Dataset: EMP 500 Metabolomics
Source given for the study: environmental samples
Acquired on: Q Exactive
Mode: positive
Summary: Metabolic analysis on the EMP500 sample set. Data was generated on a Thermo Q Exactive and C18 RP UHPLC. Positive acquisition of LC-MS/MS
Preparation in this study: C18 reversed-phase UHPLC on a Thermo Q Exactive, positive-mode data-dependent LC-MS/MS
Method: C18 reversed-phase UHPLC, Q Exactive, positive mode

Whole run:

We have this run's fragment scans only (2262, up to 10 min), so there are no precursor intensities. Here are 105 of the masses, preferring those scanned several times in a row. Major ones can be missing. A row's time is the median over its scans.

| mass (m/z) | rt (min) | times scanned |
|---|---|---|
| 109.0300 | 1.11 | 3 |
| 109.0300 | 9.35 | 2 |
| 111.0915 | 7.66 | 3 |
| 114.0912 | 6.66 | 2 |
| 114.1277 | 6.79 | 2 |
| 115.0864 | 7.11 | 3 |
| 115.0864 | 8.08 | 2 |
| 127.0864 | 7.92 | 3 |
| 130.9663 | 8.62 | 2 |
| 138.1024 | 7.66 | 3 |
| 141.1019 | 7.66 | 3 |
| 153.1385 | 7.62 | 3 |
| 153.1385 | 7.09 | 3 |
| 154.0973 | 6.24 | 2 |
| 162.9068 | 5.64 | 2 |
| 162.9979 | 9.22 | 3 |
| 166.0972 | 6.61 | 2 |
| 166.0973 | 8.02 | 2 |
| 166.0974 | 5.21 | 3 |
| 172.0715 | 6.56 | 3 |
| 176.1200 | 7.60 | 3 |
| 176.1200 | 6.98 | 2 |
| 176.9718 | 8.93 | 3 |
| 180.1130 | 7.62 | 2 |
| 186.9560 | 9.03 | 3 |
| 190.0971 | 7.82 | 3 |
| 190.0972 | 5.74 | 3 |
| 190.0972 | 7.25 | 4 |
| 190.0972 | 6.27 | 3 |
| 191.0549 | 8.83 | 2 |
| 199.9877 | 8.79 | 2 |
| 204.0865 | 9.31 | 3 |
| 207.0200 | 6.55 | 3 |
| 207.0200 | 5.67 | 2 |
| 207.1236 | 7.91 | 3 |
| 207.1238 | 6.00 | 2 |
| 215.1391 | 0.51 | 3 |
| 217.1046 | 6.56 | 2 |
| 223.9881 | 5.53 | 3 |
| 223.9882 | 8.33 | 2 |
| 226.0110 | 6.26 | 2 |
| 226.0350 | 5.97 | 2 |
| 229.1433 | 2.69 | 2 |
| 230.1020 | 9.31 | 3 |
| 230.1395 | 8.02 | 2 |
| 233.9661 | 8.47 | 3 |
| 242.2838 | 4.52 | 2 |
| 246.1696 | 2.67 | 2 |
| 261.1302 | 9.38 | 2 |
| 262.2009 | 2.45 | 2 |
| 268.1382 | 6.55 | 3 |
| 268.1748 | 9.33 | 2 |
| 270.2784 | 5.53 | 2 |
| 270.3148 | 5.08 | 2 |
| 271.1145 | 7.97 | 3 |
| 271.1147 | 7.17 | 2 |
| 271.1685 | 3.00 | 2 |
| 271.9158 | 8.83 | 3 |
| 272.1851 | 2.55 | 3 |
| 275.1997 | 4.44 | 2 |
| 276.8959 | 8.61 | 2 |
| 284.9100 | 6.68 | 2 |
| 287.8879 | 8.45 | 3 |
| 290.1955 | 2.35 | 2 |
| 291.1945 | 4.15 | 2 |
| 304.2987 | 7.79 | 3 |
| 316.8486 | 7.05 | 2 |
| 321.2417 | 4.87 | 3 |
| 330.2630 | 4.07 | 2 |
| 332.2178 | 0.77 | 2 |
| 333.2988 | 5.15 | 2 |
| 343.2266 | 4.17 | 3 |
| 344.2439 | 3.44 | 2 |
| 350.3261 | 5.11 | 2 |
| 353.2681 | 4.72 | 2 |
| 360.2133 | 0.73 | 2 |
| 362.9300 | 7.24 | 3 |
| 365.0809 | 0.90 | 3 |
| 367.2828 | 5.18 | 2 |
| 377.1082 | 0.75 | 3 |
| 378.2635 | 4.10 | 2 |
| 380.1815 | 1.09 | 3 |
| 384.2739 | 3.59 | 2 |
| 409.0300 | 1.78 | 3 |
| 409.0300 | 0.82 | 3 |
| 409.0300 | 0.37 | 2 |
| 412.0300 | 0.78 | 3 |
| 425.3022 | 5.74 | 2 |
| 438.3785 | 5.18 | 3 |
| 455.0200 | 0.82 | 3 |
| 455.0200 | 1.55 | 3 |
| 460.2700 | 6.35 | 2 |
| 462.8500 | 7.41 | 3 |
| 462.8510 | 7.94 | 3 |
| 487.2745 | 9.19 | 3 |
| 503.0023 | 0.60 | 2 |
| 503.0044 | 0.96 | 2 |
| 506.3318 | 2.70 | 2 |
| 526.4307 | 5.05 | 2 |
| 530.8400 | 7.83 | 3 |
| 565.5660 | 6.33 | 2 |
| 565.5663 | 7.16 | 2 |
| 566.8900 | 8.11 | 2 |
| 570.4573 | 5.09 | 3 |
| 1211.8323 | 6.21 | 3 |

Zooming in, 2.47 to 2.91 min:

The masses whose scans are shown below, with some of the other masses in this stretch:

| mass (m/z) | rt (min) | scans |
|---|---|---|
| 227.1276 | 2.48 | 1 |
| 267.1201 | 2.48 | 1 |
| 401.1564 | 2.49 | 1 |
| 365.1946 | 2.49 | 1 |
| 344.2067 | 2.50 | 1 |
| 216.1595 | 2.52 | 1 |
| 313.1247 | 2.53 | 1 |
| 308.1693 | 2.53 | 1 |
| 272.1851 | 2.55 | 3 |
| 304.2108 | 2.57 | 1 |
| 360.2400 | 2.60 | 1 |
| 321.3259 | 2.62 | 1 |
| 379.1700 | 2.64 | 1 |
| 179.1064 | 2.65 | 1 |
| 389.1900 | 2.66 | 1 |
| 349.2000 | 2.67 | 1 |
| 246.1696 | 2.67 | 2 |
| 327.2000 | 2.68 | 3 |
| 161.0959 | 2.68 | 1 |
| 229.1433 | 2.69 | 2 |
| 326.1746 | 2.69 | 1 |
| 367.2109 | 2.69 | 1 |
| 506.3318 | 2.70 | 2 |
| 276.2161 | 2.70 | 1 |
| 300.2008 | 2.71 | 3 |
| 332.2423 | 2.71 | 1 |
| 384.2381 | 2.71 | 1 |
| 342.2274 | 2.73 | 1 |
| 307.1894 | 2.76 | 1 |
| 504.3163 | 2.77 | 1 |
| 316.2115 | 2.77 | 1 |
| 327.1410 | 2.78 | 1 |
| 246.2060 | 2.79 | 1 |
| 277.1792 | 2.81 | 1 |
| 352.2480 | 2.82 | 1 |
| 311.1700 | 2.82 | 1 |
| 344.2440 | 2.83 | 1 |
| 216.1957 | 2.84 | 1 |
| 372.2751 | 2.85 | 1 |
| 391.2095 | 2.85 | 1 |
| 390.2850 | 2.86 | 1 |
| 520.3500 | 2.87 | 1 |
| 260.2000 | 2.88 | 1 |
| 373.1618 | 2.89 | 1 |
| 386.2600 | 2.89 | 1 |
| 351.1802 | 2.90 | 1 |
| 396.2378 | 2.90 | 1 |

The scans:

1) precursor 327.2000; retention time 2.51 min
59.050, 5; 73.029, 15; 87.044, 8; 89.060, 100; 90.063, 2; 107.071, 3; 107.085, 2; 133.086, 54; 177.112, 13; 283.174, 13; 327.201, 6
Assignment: Likely heptaethylene glycol, OCCOCCOCCOCCOCCOCCOCCO (C14H30O8, [M+H]+). (p = 0.73). Class: Organooxygen compounds.
Ranked candidates for C14H30O8 [M+H]+: heptaethylene glycol, OCCOCCOCCOCCOCCOCCOCCO 0.73 | other 0.27
Fragment ions: 59.050 = C3H7O+ | 73.029 = C3H5O2+ | 87.044 = C4H7O2+ | 89.060 = C4H9O2+ from *CCOCCO | 133.086 = C6H13O3+ from *CCOCCOCCO | 177.112 = C8H17O4+ from *CCOCCOCCOCCO | 283.174 = C12H27O7+ (loss of C2H4O) | 327.201 = C14H31O8+ (precursor)

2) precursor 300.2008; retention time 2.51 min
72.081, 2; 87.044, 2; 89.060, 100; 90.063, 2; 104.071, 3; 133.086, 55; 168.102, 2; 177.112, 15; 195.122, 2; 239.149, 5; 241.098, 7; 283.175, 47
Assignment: C12H26O7, seen as [M+NH4]+; assigned to Hexaethylene glycol, OCCOCCOCCOCCOCCOCCO. (p = 0.94). Class: Organooxygen compounds.
Ranked candidates for C12H26O7 [M+NH4]+: Hexaethylene glycol, OCCOCCOCCOCCOCCOCCO 0.94 | other 0.06
Fragment ions: 89.060 = C4H9O2+ from *CCOCCO | 133.086 = C6H13O3+ from *CCOCCOCCO | 239.149 = C10H23O6+ from *OCCOCCOCCOCCOCCO | 283.175 = C12H27O7+ (loss of NH3)

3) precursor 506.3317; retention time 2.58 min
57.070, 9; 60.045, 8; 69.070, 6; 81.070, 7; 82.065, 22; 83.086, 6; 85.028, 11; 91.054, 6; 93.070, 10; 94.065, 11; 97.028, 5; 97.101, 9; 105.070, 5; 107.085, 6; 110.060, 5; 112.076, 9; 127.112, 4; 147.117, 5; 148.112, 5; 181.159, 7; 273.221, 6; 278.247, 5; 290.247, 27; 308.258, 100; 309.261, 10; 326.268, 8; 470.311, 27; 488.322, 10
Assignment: Ion C25H48NO9+, likely [M+H]+ of C25H47NO9; structure open. (p = 0.90).
Fragment ions: 57.070 = C4H9+ | 60.045 = C2H6NO+ | 69.070 = C5H9+ | 81.070 = C6H9+ | 82.065 = C5H8N+ | 83.086 = C6H11+ | 85.028 = C4H5O2+ | 91.054 = C7H7+ | 93.070 = C7H9+ | 94.065 = C6H8N+ | 97.028 = C5H5O2+ | 97.101 = C7H13+ | 105.070 = C8H9+ | 107.085 = C8H11+ | 110.060 = C6H8NO+ | 112.076 = C6H10NO+ | 127.112 = C8H15O+ | 147.117 = C11H15+ | 148.112 = C10H14N+ | 181.159 = C12H21O+ | 273.221 = C19H29O+ | 278.247 = C18H32NO+ | 308.258 = C19H34NO2+ (loss of C6H14O7) | 326.268 = C19H36NO3+ (loss of C6H12O6) | 470.311 = C25H44NO7+ (loss of 2 H2O) | 488.322 = C25H46NO8+ (loss of H2O)

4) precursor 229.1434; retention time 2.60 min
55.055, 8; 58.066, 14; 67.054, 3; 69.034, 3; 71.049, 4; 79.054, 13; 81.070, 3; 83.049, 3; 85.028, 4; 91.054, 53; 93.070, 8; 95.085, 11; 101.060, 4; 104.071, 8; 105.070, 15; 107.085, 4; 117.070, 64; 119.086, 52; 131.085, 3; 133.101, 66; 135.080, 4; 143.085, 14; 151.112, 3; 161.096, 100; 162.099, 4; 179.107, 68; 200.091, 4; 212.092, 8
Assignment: Ion C12H21O4+, likely [M+H]+ of C12H20O4; structure open. (p = 0.96).
Fragment ions: 55.055 = C4H7+ (loss of C8H14O4) | 79.054 = C6H7+ (loss of C6H14O4) | 91.054 = C7H7+ | 93.070 = C7H9+ (loss of C5H12O4) | 95.085 = C7H11+ (loss of C5H10O4) | 105.070 = C8H9+ | 117.070 = C9H9+ | 119.086 = C9H11+ | 133.101 = C10H13+ | 135.080 = C9H11O+ | 143.085 = C11H11+ | 161.096 = C11H13O+ | 179.107 = C11H15O2+

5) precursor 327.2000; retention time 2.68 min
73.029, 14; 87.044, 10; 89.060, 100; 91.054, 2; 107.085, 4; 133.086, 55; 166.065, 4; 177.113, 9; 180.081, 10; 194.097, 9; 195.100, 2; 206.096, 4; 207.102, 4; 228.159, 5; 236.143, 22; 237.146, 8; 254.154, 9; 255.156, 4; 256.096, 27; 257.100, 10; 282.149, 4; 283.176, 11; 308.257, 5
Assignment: C14H30O8, seen as [M+H]+; assigned to heptaethylene glycol, OCCOCCOCCOCCOCCOCCOCCO. (p = 0.92). Class: Organooxygen compounds. A better scan would help confirm this.
Ranked candidates for C14H30O8 [M+H]+: heptaethylene glycol, OCCOCCOCCOCCOCCOCCOCCO 0.92 | other 0.08
Fragment ions: 73.029 = C3H5O2+ | 87.044 = C4H7O2+ | 89.060 = C4H9O2+ from *CCOCCO | 107.085 = C8H11+ | 133.086 = C6H13O3+ from *CCOCCOCCO | 177.113 = C8H17O4+ from *CCOCCOCCOCCO | 283.176 = C12H27O7+ (loss of C2H4O)

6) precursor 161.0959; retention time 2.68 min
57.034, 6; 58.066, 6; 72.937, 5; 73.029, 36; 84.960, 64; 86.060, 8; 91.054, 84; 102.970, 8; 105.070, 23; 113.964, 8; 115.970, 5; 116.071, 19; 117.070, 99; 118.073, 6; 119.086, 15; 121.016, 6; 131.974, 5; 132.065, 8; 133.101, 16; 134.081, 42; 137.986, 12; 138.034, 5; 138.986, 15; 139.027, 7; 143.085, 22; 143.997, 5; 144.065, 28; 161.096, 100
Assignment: Composition C11H13O+; not identified further. (p = 0.98).
Ranked candidates: 3-Phenylpent-4-enal, C=CC(CC=O)c1ccccc1 as [M+H]+ 0.25 | 3-methyl-4-phenyl-2,3-dihydrofuran, CC1COC=C1c1ccccc1 as [M+H]+ 0.05 | 5-phenylvaleric acid, O=C(O)CCCCc1ccccc1 as [M+H-H2O]+ 0.03 | other 0.67
Fragment ions: 57.034 = C3H5O+ (loss of C8H8) | 91.054 = C7H7+ (loss of C4H6O) | 105.070 = C8H9+ (loss of C3H4O) | 117.070 = C9H9+ (loss of C2H4O) | 119.086 = C9H11+ (loss of C2H2O) | 133.101 = C10H13+ (loss of CO) | 143.085 = C11H11+ (loss of H2O) | 161.096 = C11H13O+ (precursor)

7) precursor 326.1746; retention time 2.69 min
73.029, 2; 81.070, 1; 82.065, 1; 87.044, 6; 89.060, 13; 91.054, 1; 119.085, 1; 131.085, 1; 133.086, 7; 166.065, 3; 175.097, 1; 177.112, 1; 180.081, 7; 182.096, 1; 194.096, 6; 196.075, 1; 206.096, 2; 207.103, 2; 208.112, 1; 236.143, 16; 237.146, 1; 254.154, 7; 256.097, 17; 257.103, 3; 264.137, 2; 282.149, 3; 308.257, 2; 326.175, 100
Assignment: Ion formula probably C20H24NO3+. (p = 0.73).
Fragment ions: 73.029 = C3H5O2+ | 81.070 = C6H9+ | 82.065 = C5H8N+ | 87.044 = C4H7O2+ | 91.054 = C7H7+ | 119.085 = C9H11+ | 166.065 = C12H8N+ (loss of C8H16O3) | 180.081 = C13H10N+ (loss of C7H14O3) | 182.096 = C13H12N+ (loss of C7H12O3) | 194.096 = C14H12N+ (loss of C6H12O3) | 206.096 = C15H12N+ (loss of C5H12O3) | 208.112 = C15H14N+ (loss of C5H10O3) | 236.143 = C17H18N+ (loss of C3H6O3) | 254.154 = C17H20NO+ (loss of C3H4O2) | 256.097 = C15H14NO3+ (loss of C5H10) | 264.137 = C18H18NO+ (loss of C2H6O2) | 282.149 = C18H20NO2+ (loss of C2H4O) | 326.175 = C20H24NO3+ (precursor)

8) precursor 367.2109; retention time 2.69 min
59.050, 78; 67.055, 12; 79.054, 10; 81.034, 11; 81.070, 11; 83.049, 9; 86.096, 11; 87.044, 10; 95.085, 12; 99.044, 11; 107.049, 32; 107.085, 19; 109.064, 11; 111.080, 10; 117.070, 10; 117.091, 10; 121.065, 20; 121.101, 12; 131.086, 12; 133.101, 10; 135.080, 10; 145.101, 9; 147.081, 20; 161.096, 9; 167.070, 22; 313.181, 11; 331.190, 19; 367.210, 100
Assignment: Neutral losses: 2 H2O to 331.190, 3 H2O to 313.181. Small ions: 145.101 C11H13+, 135.080 C9H11O+, 133.101 C10H13+, 131.086 C10H11+, 121.101 C9H13+, 121.065 C8H9O+, 117.091 C6H13O2+, 117.070 C9H9+, 107.085 C8H11+, 107.049 C7H7O+, 99.044 C5H7O2+, 95.085 C7H11+, 87.044 C4H7O2+, 86.096 C5H12N+, 83.049 C5H7O+, 81.070 C6H9+, 81.034 C5H5O+, 79.054 C6H7+, 67.055 C5H7+, 59.050 C3H7O+. No confident formula. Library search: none.

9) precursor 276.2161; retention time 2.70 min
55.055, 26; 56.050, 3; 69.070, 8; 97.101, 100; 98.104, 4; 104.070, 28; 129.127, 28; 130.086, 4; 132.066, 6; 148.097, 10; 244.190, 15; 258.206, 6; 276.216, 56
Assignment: Composition C14H30NO4+; not identified further. (p = 0.99).
Fragment ions: 55.055 = C4H7+ | 69.070 = C5H9+ | 97.101 = C7H13+ (loss of C7H17NO4) | 104.070 = C4H10NO2+ (loss of C10H20O2) | 129.127 = C8H17O+ (loss of C6H13NO3) | 132.066 = C5H10NO3+ (loss of C9H20O) | 148.097 = C6H14NO3+ (loss of C8H16O) | 244.190 = C13H26NO3+ (loss of CH4O) | 258.206 = C14H28NO3+ (loss of H2O) | 276.216 = C14H30NO4+ (precursor)

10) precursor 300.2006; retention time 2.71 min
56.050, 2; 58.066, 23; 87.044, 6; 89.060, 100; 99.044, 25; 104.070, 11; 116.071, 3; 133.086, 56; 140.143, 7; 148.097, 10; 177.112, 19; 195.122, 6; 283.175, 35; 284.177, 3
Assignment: Composition C12H30NO7+; not identified further. (p = 1.00). Class: Organooxygen compounds.
Fragment ions: 87.044 = C4H7O2+ | 89.060 = C4H9O2+ | 99.044 = C5H7O2+ | 133.086 = C6H13O3+ | 195.122 = C8H19O5+ (loss of C4H11NO2) | 283.175 = C12H27O7+ (loss of NH3)

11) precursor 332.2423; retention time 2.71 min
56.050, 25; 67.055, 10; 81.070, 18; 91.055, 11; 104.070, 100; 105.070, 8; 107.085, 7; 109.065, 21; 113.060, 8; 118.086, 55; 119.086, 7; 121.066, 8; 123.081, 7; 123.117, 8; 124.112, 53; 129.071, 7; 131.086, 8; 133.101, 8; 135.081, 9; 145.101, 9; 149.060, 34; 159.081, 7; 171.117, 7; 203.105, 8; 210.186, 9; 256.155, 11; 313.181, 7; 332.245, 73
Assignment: Ion formula probably C17H34NO5+. (p = 0.78).
Fragment ions: 56.050 = C3H6N+ | 67.055 = C5H7+ | 81.070 = C6H9+ | 91.055 = C7H7+ | 104.070 = C4H10NO2+ | 105.070 = C8H9+ | 107.085 = C8H11+ | 109.065 = C7H9O+ | 113.060 = C6H9O2+ | 118.086 = C5H12NO2+ | 119.086 = C9H11+ | 121.066 = C8H9O+ | 123.081 = C8H11O+ | 123.117 = C9H15+ | 124.112 = C8H14N+ | 129.071 = C10H9+ | 131.086 = C10H11+ | 133.101 = C10H13+ | 135.081 = C9H11O+ | 145.101 = C11H13+ | 149.060 = C9H9O2+ | 159.081 = C11H11O+ | 171.117 = C13H15+ | 210.186 = C13H24NO+ (loss of C4H10O4) | 332.245 = C17H34NO5+ (precursor)

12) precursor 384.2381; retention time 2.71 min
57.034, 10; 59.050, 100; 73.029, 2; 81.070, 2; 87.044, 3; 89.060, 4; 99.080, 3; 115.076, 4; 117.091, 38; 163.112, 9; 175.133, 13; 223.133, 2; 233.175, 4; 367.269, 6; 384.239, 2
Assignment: Candidate ion formulas, none certain: C20H34NO6+, score 0.51. If right, neutral C20H30O6, [M+NH4]+. Under C20H34NO6+: assigned ions: 175.133 C9H19O3+, 163.112 C11H15O+, 117.091 C6H13O2+, 89.060 C4H9O2+, 59.050 C3H7O+, 57.034 C3H5O+. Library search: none.

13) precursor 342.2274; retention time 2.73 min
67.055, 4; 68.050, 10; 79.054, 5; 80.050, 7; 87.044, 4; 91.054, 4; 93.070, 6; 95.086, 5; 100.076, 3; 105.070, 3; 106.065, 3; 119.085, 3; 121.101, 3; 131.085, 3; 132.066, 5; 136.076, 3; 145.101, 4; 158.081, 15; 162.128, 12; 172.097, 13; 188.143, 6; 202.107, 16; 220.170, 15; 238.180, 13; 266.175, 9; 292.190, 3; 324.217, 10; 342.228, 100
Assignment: Ion formula probably C18H32NO5+. (p = 0.87).
Fragment ions: 67.055 = C5H7+ | 68.050 = C4H6N+ | 79.054 = C6H7+ | 80.050 = C5H6N+ | 87.044 = C4H7O2+ | 91.054 = C7H7+ | 93.070 = C7H9+ | 95.086 = C7H11+ | 100.076 = C5H10NO+ | 105.070 = C8H9+ | 106.065 = C7H8N+ | 119.085 = C9H11+ | 121.101 = C9H13+ | 131.085 = C10H11+ | 132.066 = C5H10NO3+ | 136.076 = C8H10NO+ | 145.101 = C11H13+ | 158.081 = C7H12NO3+ (loss of C11H20O2) | 162.128 = C11H16N+ (loss of C7H16O5) | 172.097 = C8H14NO3+ (loss of C10H18O2) | 188.143 = C13H18N+ | 202.107 = C9H16NO4+ (loss of C9H16O) | 220.170 = C14H22NO+ (loss of C4H10O4) | 238.180 = C14H24NO2+ (loss of C4H8O3) | 266.175 = C15H24NO3+ (loss of C3H8O2) | 292.190 = C17H26NO3+ | 324.217 = C18H30NO4+ (loss of H2O) | 342.228 = C18H32NO5+ (precursor)

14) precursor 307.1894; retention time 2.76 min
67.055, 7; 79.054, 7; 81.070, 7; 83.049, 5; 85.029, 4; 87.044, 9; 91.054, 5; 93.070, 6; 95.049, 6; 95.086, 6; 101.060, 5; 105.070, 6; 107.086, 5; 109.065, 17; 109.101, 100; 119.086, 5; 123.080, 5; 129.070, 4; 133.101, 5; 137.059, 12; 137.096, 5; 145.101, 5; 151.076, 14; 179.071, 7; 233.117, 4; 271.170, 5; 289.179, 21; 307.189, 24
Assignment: Composition C18H27O4+; not identified further. (p = 1.00).
Fragment ions: 67.055 = C5H7+ | 79.054 = C6H7+ | 81.070 = C6H9+ | 83.049 = C5H7O+ | 87.044 = C4H7O2+ | 91.054 = C7H7+ | 93.070 = C7H9+ | 95.049 = C6H7O+ | 95.086 = C7H11+ | 101.060 = C5H9O2+ | 105.070 = C8H9+ | 107.086 = C8H11+ | 109.065 = C7H9O+ (loss of C11H18O3) | 109.101 = C8H13+ (loss of C10H14O4) | 119.086 = C9H11+ (loss of C9H16O4) | 123.080 = C8H11O+ (loss of C10H16O3) | 133.101 = C10H13+ (loss of C8H14O4) | 137.059 = C8H9O2+ (loss of C10H18O2) | 137.096 = C9H13O+ (loss of C9H14O3) | 145.101 = C11H13+ (loss of C7H14O4) | 151.076 = C9H11O2+ (loss of C9H16O2) | 179.071 = C10H11O3+ (loss of C8H16O) | 271.170 = C18H23O2+ (loss of 2 H2O) | 289.179 = C18H25O3+ (loss of H2O) | 307.189 = C18H27O4+ (precursor)

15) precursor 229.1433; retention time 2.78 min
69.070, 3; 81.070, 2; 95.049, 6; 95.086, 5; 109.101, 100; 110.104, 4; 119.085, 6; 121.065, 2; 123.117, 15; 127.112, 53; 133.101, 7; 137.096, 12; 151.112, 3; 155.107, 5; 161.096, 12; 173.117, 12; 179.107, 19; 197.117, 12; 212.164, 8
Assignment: Ion C12H21O4+, likely [M+H]+ of C12H20O4; structure open. (p = 0.99). Class: Keto acids and derivatives.
Fragment ions: 95.049 = C6H7O+ (loss of C6H14O3) | 95.086 = C7H11+ (loss of C5H10O4) | 109.101 = C8H13+ (loss of C4H8O4) | 119.085 = C9H11+ | 123.117 = C9H15+ (loss of C3H6O4) | 127.112 = C8H15O+ (loss of C4H6O3) | 133.101 = C10H13+ | 137.096 = C9H13O+ (loss of C3H8O3) | 155.107 = C9H15O2+ (loss of C3H6O2) | 161.096 = C11H13O+ | 173.117 = C9H17O3+ (loss of C3H4O) | 179.107 = C11H15O2+ | 197.117 = C11H17O3+ (loss of CH4O)

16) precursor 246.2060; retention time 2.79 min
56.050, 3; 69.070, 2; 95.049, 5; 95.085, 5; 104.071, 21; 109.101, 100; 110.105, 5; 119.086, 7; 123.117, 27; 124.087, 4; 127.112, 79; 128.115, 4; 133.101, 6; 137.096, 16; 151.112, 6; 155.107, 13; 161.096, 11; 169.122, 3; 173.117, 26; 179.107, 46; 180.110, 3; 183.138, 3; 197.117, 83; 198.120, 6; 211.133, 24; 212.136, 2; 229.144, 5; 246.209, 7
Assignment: Composition C13H28NO3+; not identified further. (p = 0.96).
Fragment ions: 95.049 = C6H7O+ | 95.085 = C7H11+ | 109.101 = C8H13+ | 119.086 = C9H11+ | 123.117 = C9H15+ | 127.112 = C8H15O+ (loss of C5H13NO2) | 133.101 = C10H13+ | 151.112 = C10H15O+ | 173.117 = C9H17O3+ (loss of C4H11N) | 246.209 = C13H28NO3+ (precursor)

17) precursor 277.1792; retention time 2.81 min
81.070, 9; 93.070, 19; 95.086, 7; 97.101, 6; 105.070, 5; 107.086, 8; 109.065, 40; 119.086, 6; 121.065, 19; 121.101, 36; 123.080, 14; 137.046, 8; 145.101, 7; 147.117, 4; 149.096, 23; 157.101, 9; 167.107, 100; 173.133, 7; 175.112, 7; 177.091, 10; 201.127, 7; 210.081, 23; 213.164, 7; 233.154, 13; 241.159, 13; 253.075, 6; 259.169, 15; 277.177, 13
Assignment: Composition C17H25O3+; not identified further. (p = 1.00).
Fragment ions: 81.070 = C6H9+ (loss of C11H16O3) | 93.070 = C7H9+ (loss of C10H16O3) | 95.086 = C7H11+ (loss of C10H14O3) | 97.101 = C7H13+ (loss of C10H12O3) | 105.070 = C8H9+ (loss of C9H16O3) | 107.086 = C8H11+ (loss of C9H14O3) | 109.065 = C7H9O+ (loss of C10H16O2) | 119.086 = C9H11+ (loss of C8H14O3) | 121.065 = C8H9O+ (loss of C9H16O2) | 121.101 = C9H13+ (loss of C8H12O3) | 123.080 = C8H11O+ (loss of C9H14O2) | 145.101 = C11H13+ (loss of C6H12O3) | 149.096 = C10H13O+ (loss of C7H12O2) | 157.101 = C12H13+ (loss of C5H12O3) | 167.107 = C10H15O2+ (loss of C7H10O) | 173.133 = C13H17+ (loss of C4H8O3) | 175.112 = C12H15O+ (loss of C5H10O2) | 177.091 = C11H13O2+ (loss of C6H12O) | 201.127 = C14H17O+ (loss of C3H8O2) | 213.164 = C16H21+ (loss of CH2O2 + H2O) | 233.154 = C15H21O2+ (loss of C2H4O) | 241.159 = C17H21O+ (loss of 2 H2O) | 259.169 = C17H23O2+ (loss of H2O) | 277.177 = C17H25O3+ (precursor)

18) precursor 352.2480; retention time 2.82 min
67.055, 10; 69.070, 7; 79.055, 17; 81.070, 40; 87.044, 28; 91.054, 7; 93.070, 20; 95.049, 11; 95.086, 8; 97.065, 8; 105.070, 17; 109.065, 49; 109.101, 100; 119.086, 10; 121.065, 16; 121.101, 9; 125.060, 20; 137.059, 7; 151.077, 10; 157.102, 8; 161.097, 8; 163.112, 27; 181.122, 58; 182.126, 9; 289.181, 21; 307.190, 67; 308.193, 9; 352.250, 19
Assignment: Composition C20H34NO4+; not identified further. (p = 1.00).
Fragment ions: 67.055 = C5H7+ | 69.070 = C5H9+ | 79.055 = C6H7+ | 81.070 = C6H9+ | 87.044 = C4H7O2+ | 91.054 = C7H7+ | 93.070 = C7H9+ | 95.049 = C6H7O+ | 95.086 = C7H11+ | 97.065 = C6H9O+ | 105.070 = C8H9+ | 109.065 = C7H9O+ | 109.101 = C8H13+ | 119.086 = C9H11+ | 121.065 = C8H9O+ | 121.101 = C9H13+ | 125.060 = C7H9O2+ | 137.059 = C8H9O2+ | 157.102 = C12H13+ | 163.112 = C11H15O+ (loss of C9H19NO3) | 181.122 = C11H17O2+ (loss of C9H17NO2) | 289.181 = C18H25O3+ | 307.190 = C18H27O4+ (loss of C2H7N) | 352.250 = C20H34NO4+ (precursor)

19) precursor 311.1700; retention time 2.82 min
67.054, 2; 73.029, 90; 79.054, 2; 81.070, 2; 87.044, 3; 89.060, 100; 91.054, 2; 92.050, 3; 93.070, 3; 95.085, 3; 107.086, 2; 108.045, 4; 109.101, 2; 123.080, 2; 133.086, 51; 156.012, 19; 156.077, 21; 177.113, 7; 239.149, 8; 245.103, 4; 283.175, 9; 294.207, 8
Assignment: Ion C13H27O8+, likely [M+H]+ of C13H26O8; structure open. (p = 0.95). Class: Carboxylic acids and derivatives.
Ranked candidates for C13H26O8 [M+H]+: O=COCCOCCOCCOCCOCCOCCO 0.57 | O=C(O)CCOCCOCCOCCOCCOCCO 0.03 | other 0.40
Fragment ions: 73.029 = C3H5O2+ | 89.060 = C4H9O2+ | 133.086 = C6H13O3+ (loss of C7H14O5) | 177.113 = C8H17O4+ (loss of C5H10O4) | 239.149 = C10H23O6+ (loss of C3H4O2) | 283.175 = C12H27O7+ (loss of CO)

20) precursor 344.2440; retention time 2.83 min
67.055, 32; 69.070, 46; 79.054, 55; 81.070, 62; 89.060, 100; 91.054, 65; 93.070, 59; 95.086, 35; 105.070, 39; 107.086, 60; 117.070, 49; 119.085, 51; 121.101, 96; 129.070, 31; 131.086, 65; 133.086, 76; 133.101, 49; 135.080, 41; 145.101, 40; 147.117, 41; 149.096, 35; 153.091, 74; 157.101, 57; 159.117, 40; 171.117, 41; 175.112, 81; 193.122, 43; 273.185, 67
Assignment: Ion C18H34NO5+, likely [M+NH4]+ of C18H30O5; structure open. (p = 0.91).
Fragment ions: 67.055 = C5H7+ | 69.070 = C5H9+ | 79.054 = C6H7+ | 81.070 = C6H9+ | 91.054 = C7H7+ | 93.070 = C7H9+ | 95.086 = C7H11+ | 105.070 = C8H9+ | 107.086 = C8H11+ | 117.070 = C9H9+ | 119.085 = C9H11+ | 121.101 = C9H13+ | 129.070 = C10H9+ | 131.086 = C10H11+ | 133.101 = C10H13+ | 135.080 = C9H11O+ | 145.101 = C11H13+ | 147.117 = C11H15+ | 149.096 = C10H13O+ | 153.091 = C9H13O2+ (loss of C9H21NO3) | 157.101 = C12H13+ | 159.117 = C12H15+ | 171.117 = C13H15+ | 175.112 = C12H15O+ | 273.185 = C18H25O2+

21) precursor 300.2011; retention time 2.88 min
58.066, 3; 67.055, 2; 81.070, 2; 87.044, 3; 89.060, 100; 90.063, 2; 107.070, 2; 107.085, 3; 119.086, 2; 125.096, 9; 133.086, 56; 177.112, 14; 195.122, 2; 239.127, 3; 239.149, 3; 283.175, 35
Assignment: C12H26O7, seen as [M+NH4]+; assigned to Hexaethylene glycol, OCCOCCOCCOCCOCCOCCO. (p = 0.93). Class: Organooxygen compounds.
Ranked candidates for C12H26O7 [M+NH4]+: Hexaethylene glycol, OCCOCCOCCOCCOCCOCCO 0.93 | other 0.07
Fragment ions: 89.060 = C4H9O2+ from *CCOCCO | 125.096 = C8H13O+ | 133.086 = C6H13O3+ from *CCOCCOCCO | 283.175 = C12H27O7+ (loss of NH3)

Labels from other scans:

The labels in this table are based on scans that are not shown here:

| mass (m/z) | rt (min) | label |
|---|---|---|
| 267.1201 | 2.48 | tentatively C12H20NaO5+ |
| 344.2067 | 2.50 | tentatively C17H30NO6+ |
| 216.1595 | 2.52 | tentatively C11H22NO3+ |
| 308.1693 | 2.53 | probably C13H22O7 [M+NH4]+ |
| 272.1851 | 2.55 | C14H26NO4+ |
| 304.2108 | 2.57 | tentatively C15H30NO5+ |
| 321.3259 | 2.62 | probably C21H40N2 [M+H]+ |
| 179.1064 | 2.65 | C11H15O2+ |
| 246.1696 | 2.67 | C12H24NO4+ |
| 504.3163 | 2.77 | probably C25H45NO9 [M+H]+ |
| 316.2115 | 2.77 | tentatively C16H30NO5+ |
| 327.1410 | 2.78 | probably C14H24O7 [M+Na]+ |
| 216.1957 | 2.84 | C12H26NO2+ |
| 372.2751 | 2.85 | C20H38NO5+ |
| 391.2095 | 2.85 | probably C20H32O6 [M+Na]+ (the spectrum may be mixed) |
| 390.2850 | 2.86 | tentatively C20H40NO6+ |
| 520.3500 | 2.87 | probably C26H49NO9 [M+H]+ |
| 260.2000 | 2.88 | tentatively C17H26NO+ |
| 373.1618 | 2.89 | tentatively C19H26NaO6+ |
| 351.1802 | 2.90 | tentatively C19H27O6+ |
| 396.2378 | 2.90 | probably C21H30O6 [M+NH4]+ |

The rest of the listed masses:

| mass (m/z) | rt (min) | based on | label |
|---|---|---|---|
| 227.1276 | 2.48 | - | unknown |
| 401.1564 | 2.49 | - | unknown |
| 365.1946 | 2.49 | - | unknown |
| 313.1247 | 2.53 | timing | probably [M+Na]+ of the molecule that gives 308.1693 (C13H22O7) |
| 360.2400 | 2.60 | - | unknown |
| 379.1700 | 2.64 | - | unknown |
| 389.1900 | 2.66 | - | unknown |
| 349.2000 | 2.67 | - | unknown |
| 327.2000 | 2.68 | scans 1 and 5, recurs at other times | likely heptaethylene glycol, C14H30O8 [M+H]+, usually a lab contaminant (perhaps background, or a peak's tail) |
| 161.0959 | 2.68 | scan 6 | C11H13O+ |
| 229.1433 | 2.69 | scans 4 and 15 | probably C12H20O4 [M+H]+ |
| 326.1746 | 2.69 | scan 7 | tentatively C20H24NO3+ |
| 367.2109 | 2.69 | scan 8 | unknown |
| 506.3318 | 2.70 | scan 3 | probably C25H47NO9 [M+H]+ |
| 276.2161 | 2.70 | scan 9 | C14H30NO4+ |
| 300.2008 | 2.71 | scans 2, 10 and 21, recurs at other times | Hexaethylene glycol, C12H26O7 [M+NH4]+, usually a lab contaminant (perhaps background, or a peak's tail) |
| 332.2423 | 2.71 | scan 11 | tentatively C17H34NO5+ |
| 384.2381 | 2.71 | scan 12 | unknown |
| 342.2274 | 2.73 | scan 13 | tentatively C18H32NO5+ |
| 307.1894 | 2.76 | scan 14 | C18H27O4+ |
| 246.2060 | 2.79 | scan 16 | C13H28NO3+ |
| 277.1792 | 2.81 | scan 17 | C17H25O3+ |
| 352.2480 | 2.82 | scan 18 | C20H34NO4+ |
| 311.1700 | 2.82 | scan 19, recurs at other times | probably C13H26O8 [M+H]+ (perhaps background, or a peak's tail) |
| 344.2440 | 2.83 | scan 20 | probably C18H30O5 [M+NH4]+ |
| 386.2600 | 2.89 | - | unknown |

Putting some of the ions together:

- At 2.53 min, 2 masses probably come from one molecule, C13H22O7: 308.1693 [M+NH4]+ and 313.1247 [M+Na]+.